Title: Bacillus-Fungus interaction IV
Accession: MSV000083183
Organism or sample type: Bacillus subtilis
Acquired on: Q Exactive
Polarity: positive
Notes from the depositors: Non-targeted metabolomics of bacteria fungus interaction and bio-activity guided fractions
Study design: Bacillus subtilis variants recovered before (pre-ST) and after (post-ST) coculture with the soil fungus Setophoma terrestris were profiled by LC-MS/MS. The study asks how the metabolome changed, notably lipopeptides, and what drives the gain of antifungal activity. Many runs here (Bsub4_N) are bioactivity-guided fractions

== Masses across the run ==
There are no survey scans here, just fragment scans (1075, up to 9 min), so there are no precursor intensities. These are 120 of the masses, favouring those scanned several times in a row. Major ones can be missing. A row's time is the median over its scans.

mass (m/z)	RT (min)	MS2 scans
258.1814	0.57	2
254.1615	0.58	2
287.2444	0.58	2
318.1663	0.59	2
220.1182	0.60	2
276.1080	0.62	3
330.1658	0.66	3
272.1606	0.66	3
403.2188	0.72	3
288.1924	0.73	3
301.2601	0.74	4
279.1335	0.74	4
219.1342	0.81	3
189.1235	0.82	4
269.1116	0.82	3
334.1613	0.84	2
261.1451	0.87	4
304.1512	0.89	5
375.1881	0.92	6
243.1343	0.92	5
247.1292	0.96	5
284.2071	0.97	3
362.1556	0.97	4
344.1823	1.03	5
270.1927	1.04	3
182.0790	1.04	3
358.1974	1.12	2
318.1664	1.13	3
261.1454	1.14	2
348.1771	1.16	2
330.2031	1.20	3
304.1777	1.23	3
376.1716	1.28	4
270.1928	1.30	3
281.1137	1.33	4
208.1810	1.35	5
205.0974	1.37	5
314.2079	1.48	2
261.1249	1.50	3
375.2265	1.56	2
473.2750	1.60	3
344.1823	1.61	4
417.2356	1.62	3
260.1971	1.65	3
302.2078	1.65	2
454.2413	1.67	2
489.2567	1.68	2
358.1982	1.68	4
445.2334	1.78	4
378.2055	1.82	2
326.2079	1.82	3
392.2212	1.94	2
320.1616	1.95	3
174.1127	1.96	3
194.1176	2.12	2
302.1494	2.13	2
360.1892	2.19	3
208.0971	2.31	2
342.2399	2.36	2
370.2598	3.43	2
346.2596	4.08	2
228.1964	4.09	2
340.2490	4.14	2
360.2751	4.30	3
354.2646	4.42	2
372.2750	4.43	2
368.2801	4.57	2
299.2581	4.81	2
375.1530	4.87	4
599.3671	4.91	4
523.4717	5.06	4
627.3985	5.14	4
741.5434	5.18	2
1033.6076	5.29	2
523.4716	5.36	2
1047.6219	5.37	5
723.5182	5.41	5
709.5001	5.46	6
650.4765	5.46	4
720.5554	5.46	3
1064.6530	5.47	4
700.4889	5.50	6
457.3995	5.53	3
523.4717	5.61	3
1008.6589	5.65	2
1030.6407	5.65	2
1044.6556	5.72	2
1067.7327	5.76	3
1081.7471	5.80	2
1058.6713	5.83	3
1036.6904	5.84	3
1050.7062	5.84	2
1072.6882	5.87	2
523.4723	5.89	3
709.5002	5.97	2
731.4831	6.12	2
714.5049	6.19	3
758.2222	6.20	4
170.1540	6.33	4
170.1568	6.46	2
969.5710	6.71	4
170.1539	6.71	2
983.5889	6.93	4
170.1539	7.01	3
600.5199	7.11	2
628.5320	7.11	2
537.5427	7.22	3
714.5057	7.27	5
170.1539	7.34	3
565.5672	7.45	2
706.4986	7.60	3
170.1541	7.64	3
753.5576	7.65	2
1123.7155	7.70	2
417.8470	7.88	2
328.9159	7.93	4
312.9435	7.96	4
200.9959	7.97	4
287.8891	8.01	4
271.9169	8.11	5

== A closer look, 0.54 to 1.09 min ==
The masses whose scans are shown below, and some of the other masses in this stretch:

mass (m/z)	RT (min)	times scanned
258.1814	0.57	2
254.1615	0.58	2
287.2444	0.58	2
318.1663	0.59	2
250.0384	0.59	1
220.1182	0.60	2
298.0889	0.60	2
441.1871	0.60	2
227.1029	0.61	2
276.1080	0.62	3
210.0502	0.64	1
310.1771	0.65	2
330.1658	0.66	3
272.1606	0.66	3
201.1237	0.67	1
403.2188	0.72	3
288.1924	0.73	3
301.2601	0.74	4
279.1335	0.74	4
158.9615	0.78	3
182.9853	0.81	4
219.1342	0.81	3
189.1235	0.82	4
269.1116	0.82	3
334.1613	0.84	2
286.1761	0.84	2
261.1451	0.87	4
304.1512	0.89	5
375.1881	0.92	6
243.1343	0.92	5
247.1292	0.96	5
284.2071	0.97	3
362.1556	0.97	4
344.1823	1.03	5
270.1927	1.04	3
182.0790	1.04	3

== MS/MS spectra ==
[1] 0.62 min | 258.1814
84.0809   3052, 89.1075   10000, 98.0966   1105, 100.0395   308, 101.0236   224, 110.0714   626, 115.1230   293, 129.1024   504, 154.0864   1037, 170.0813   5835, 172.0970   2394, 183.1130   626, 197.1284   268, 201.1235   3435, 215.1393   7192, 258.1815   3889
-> Ion formula probably C12H24N3O3+.
Fragment ions: 84.0809 C5H10N+; 89.1075 C4H13N2+; 98.0966 C6H12N+; 110.0714 C5H8N3+; 129.1024 C6H13N2O+; 154.0864 C8H12NO2+; 170.0813 C8H12NO3+; 172.0970 C8H14NO3+; 183.1130 C9H15N2O2+; 201.1235 C9H17N2O3+; 215.1393 C10H19N2O3+; 258.1815 C12H24N3O3+ (precursor)

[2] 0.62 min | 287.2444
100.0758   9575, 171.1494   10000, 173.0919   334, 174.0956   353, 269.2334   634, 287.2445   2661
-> Likely N1,N12-Diacetylspermine, CC(=O)NCCCNCCCCNCCCNC(C)=O (C14H30N4O2, [M+H]+).
Candidates for C14H30N4O2 [M+H]+, with the chance of each: N1,N12-Diacetylspermine, CC(=O)NCCCNCCCCNCCCNC(C)=O (0.72); not listed (0.28)
Fragment ions: 100.0758 C5H10NO+ from *CCCNC(C)=O; 171.1494 C9H19N2O+ from *CCCCNCCCNC(C)=O; 269.2334 C14H29N4O+; 287.2445 C14H31N4O2+ (precursor)

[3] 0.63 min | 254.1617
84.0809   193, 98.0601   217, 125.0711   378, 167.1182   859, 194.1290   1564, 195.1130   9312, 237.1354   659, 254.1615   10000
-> [M+H]+ of C11H19N5O2; a weak lead is Verpacamide A, NC(N)=NCCCC1NC(=O)C2CCCN2C1=O or something close to it.
Fragment ions: 125.0711 C6H9N2O+; 167.1182 C9H15N2O+; 194.1290 C10H16N3O+; 195.1130 C10H15N2O2+; 237.1354 C11H17N4O2+; 254.1615 C11H20N5O2+ (precursor)

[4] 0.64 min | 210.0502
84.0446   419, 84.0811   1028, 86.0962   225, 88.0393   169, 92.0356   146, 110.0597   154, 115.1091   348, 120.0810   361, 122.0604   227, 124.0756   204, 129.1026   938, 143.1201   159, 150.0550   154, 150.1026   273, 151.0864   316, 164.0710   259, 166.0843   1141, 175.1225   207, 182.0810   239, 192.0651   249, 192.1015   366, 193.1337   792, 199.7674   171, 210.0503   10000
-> Fragments with one fitting formula: 88.0393 C3H6NO2+, 84.0446 C4H6NO+. Formula: undetermined. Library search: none.

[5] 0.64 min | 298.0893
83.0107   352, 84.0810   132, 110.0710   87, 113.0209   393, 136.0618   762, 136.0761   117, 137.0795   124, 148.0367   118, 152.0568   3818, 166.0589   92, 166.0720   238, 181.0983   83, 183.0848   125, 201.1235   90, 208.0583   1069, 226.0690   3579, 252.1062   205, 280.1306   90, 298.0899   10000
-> C11H17NNaO7+; most likely C11H17NO7 as [M+Na]+. No structure assigned. This scan alone may not settle the call.
Candidates for C11H17NO7 [M+Na]+, with the chance of each: CC(O)=NC1C2OCC(O2)C(O)C1OC(C)C(=O)O (0.39); CC(=O)NC1C2COC(O2)C(O)C1OC(C)C(=O)O (0.04); not listed (0.57)
Fragment ions: 83.0107 C2H4NaO2+; 113.0209 C3H6NaO3+; 166.0720 C5H12NO5+; 208.0583 C8H11NNaO4+; 226.0690 C8H13NNaO5+; 298.0899 C11H17NNaO7+ (precursor)

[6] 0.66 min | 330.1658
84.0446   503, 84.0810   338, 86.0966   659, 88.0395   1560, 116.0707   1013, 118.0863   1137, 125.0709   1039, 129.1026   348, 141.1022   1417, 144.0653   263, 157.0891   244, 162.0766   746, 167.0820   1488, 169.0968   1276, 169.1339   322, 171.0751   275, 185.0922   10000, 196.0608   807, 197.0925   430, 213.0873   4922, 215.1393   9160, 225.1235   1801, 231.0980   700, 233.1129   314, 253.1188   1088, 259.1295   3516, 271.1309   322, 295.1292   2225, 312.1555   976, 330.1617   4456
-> [M+H]+ of C14H23N3O6; probably Asp-Pro-Val, CC(C)C(NC(=O)C1CCCN1C(=O)C(N)CC(=O)O)C(=O)O or a near isomer.
Fragment ions: 84.0446 C4H6NO+; 86.0966 C5H12N+; 88.0395 C3H6NO2+; 116.0707 C5H10NO2+; 118.0863 C5H12NO2+; 125.0709 C6H9N2O+; 141.1022 C7H13N2O+; 162.0766 C6H12NO4+; 167.0820 C8H11N2O2+; 169.0968 C8H13N2O2+; 185.0922 C8H13N2O3+; 196.0608 C9H10NO4+; 197.0925 C9H13N2O3+; 213.0873 C9H13N2O4+; 215.1393 C10H19N2O3+; 225.1235 C11H17N2O3+; 231.0980 C9H15N2O5+; 253.1188 C12H17N2O4+; 259.1295 C11H19N2O5+; 295.1292 C14H19N2O5+; 312.1555 C14H22N3O5+

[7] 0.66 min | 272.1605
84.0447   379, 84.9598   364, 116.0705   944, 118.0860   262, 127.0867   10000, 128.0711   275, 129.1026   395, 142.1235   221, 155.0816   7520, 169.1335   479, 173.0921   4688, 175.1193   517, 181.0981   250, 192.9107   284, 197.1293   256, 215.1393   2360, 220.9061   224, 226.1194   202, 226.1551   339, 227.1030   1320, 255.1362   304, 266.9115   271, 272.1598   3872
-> [M+H]+ of C12H21N3O4; a weak lead is Gly-Pro-Val, CC(C)C(NC(=O)C1CCCN1C(=O)CN)C(=O)O or something close to it. Likely class: Polypeptides.
Fragment ions: 116.0705 C5H10NO2+; 127.0867 C6H11N2O+; 155.0816 C7H11N2O2+; 169.1335 C9H17N2O+; 173.0921 C7H13N2O3+; 215.1393 C10H19N2O3+; 227.1030 C10H15N2O4+; 272.1598 C12H22N3O4+ (precursor)

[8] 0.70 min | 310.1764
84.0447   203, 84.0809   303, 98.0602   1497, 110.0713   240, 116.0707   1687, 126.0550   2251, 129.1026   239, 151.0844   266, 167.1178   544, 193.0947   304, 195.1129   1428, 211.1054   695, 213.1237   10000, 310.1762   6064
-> [M+H]+ of C15H23N3O4; probably Pro-Pro-Pro, O=C(O)C1CCCN1C(=O)C1CCCN1C(=O)C1CCCN1 or a near isomer.
Fragment ions: 98.0602 C5H8NO+; 116.0707 C5H10NO2+; 126.0550 C6H8NO2+; 167.1178 C9H15N2O+; 195.1129 C10H15N2O2+; 213.1237 C10H17N2O3+; 310.1762 C15H24N3O4+ (precursor)

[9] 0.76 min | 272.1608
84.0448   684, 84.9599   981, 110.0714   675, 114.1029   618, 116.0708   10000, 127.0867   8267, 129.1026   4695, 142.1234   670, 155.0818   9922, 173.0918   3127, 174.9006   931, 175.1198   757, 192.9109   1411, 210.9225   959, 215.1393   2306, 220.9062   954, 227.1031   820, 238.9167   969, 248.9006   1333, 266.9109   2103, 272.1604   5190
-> [M+H]+ of C12H21N3O4; a weak lead is Gly-Pro-Val, CC(C)C(NC(=O)C1CCCN1C(=O)CN)C(=O)O or something close to it.
Fragment ions: 84.0448 C4H6NO+; 110.0714 C5H8N3+; 114.1029 C5H12N3+; 116.0708 C5H10NO2+; 127.0867 C6H11N2O+; 129.1026 C6H13N2O+; 142.1234 C8H16NO+; 155.0818 C7H11N2O2+; 173.0918 C7H13N2O3+; 215.1393 C10H19N2O3+; 227.1031 C10H15N2O4+; 272.1604 C12H22N3O4+ (precursor)

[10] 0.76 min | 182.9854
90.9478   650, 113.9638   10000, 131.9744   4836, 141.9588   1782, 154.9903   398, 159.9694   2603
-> Likely inorganic or metal-containing ion.

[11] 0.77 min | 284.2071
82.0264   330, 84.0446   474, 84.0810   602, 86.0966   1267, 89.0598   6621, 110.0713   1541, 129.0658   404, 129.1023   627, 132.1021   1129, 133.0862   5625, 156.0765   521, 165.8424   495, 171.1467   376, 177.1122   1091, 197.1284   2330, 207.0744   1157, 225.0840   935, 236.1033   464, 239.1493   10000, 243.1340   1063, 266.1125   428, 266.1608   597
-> C12H30NO6+; most likely C12H26O6 as [M+NH4]+. No structure assigned.
Fragment ions: 89.0598 C4H9O2+; 133.0862 C6H13O3+; 239.1493 C10H23O6+

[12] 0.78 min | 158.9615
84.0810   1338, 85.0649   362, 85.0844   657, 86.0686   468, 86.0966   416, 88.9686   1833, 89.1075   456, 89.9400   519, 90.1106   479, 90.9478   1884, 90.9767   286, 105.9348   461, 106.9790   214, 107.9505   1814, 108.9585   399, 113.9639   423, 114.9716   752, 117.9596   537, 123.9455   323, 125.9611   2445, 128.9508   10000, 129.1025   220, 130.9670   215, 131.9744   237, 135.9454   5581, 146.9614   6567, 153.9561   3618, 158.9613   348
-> Likely salt cluster ion.

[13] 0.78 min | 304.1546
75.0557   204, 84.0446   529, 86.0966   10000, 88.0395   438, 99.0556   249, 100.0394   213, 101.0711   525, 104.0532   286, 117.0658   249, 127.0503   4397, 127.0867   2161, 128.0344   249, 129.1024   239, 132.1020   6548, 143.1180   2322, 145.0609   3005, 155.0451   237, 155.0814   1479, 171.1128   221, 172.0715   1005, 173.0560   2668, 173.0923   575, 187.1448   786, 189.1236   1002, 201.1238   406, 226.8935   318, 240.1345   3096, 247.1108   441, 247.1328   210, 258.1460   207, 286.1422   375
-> Ion formula probably C17H22NO4+. The call may need more than this one scan.

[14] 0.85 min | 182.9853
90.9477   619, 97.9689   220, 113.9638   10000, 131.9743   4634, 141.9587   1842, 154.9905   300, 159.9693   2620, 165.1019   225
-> Likely inorganic or metal-containing ion.

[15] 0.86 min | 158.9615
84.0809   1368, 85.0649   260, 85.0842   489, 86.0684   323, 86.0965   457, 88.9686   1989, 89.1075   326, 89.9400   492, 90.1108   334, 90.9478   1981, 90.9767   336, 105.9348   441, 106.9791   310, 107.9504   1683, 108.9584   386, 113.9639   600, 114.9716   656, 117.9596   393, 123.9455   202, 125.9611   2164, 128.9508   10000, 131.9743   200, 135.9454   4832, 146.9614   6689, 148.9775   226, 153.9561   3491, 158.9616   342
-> Likely salt cluster ion.

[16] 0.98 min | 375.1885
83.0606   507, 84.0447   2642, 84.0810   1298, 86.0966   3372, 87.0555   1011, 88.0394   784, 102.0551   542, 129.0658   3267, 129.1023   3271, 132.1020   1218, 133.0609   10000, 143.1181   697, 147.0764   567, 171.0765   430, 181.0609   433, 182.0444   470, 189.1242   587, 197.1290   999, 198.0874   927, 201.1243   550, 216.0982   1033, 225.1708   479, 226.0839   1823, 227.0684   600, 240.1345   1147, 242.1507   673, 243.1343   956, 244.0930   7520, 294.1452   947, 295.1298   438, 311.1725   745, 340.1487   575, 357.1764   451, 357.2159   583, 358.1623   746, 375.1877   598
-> [M+H]+ of C15H26N4O7; a weak lead is Asp-Gln-Ile, CCC(C)C(NC(=O)C(CCC(N)=O)NC(=O)C(N)CC(=O)O)C(=O)O or something close to it.
Fragment ions: 83.0606 C4H7N2+; 84.0447 C4H6NO+; 84.0810 C5H10N+; 86.0966 C5H12N+; 87.0555 C3H7N2O+; 88.0394 C3H6NO2+; 102.0551 C4H8NO2+; 129.0658 C5H9N2O2+; 129.1023 C6H13N2O+; 132.1020 C6H14NO2+; 133.0609 C4H9N2O3+; 143.1181 C7H15N2O+; 147.0764 C5H11N2O3+; 171.0765 C7H11N2O3+; 181.0609 C8H9N2O3+; 182.0444 C8H8NO4+; 189.1242 C8H17N2O3+; 197.1290 C10H17N2O2+; 198.0874 C8H12N3O3+; 201.1243 C9H17N2O3+; 216.0982 C8H14N3O4+; 225.1708 C11H21N4O+; 226.0839 C11H14O5+•; 240.1345 C11H18N3O3+; 242.1507 C11H20N3O3+; 243.1343 C11H19N2O4+; 244.0930 C9H14N3O5+; 294.1452 C14H20N3O4+; 295.1298 C14H19N2O5+; 311.1725 C14H23N4O4+; 357.1764 C15H25N4O6+; 358.1623 C15H24N3O7+; 375.1877 C15H27N4O7+ (precursor)

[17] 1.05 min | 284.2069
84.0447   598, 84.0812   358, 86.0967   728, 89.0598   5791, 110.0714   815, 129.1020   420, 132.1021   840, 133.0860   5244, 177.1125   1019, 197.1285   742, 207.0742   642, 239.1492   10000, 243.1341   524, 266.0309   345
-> Tentatively 3,6,9,12,15-Pentaoxaheptadecan-1-ol, CCOCCOCCOCCOCCOCCO (C12H26O6, [M+NH4]+).
Candidates for C12H26O6 [M+NH4]+, with the chance of each: 3,6,9,12,15-Pentaoxaheptadecan-1-ol, CCOCCOCCOCCOCCOCCO (0.52); not listed (0.48)
Fragment ions: 89.0598 C4H9O2+; 133.0860 C6H13O3+; 239.1492 C10H23O6+

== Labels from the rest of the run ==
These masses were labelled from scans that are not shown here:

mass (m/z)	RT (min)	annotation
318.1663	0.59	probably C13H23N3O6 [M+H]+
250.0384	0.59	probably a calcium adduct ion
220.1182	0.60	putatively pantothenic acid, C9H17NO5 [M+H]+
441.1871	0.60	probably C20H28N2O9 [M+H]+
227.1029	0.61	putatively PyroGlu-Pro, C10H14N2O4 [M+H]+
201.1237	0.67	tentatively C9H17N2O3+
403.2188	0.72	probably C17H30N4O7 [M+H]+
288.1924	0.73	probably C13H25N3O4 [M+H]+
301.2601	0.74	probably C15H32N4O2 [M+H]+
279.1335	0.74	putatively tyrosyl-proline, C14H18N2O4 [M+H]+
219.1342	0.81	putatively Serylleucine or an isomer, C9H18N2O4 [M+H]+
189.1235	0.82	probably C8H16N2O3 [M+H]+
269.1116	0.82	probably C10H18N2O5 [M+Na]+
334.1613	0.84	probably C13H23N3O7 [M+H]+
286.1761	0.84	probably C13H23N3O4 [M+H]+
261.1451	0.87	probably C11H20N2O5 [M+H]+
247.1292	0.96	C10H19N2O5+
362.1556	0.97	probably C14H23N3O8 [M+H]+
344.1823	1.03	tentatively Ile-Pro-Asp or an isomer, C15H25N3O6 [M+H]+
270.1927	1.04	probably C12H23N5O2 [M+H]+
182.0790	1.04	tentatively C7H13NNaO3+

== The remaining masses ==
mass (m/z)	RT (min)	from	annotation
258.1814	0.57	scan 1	tentatively C12H24N3O3+
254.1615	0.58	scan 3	tentatively Verpacamide A or an isomer, C11H19N5O2 [M+H]+
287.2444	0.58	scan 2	likely N1,N12-Diacetylspermine, C14H30N4O2 [M+H]+
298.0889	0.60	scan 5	probably C11H17NO7 [M+Na]+
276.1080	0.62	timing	probably [M+H]+ of the molecule that gives 298.0889 (C11H17NO7)
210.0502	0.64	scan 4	unknown
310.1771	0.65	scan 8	likely Pro-Pro-Pro or an isomer, C15H23N3O4 [M+H]+
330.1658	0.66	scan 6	likely Asp-Pro-Val or an isomer, C14H23N3O6 [M+H]+
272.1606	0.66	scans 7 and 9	tentatively Gly-Pro-Val or an isomer, C12H21N3O4 [M+H]+
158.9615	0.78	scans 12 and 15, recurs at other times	probably a salt cluster ion (perhaps background, or a peak's tail)
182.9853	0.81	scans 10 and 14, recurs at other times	probably an inorganic or metal-containing ion (perhaps background, or a peak's tail)
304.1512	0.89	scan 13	tentatively C17H22NO4+
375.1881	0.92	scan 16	tentatively Asp-Gln-Ile or an isomer, C15H26N4O7 [M+H]+
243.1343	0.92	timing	probably [M+H-H2O]+ of the molecule that gives 261.1451 (C11H20N2O5)
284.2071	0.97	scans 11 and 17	tentatively 3,6,9,12,15-Pentaoxaheptadecan-1-ol, C12H26O6 [M+NH4]+, usually a lab contaminant

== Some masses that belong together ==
- At 0.60 min, 2 masses probably come from one molecule, C11H17NO7: 298.0889 [M+Na]+ and 276.1080 [M+H]+.
- At 0.87 min, 2 masses probably come from one molecule, C11H20N2O5: 261.1451 [M+H]+ and 243.1343 [M+H-H2O]+.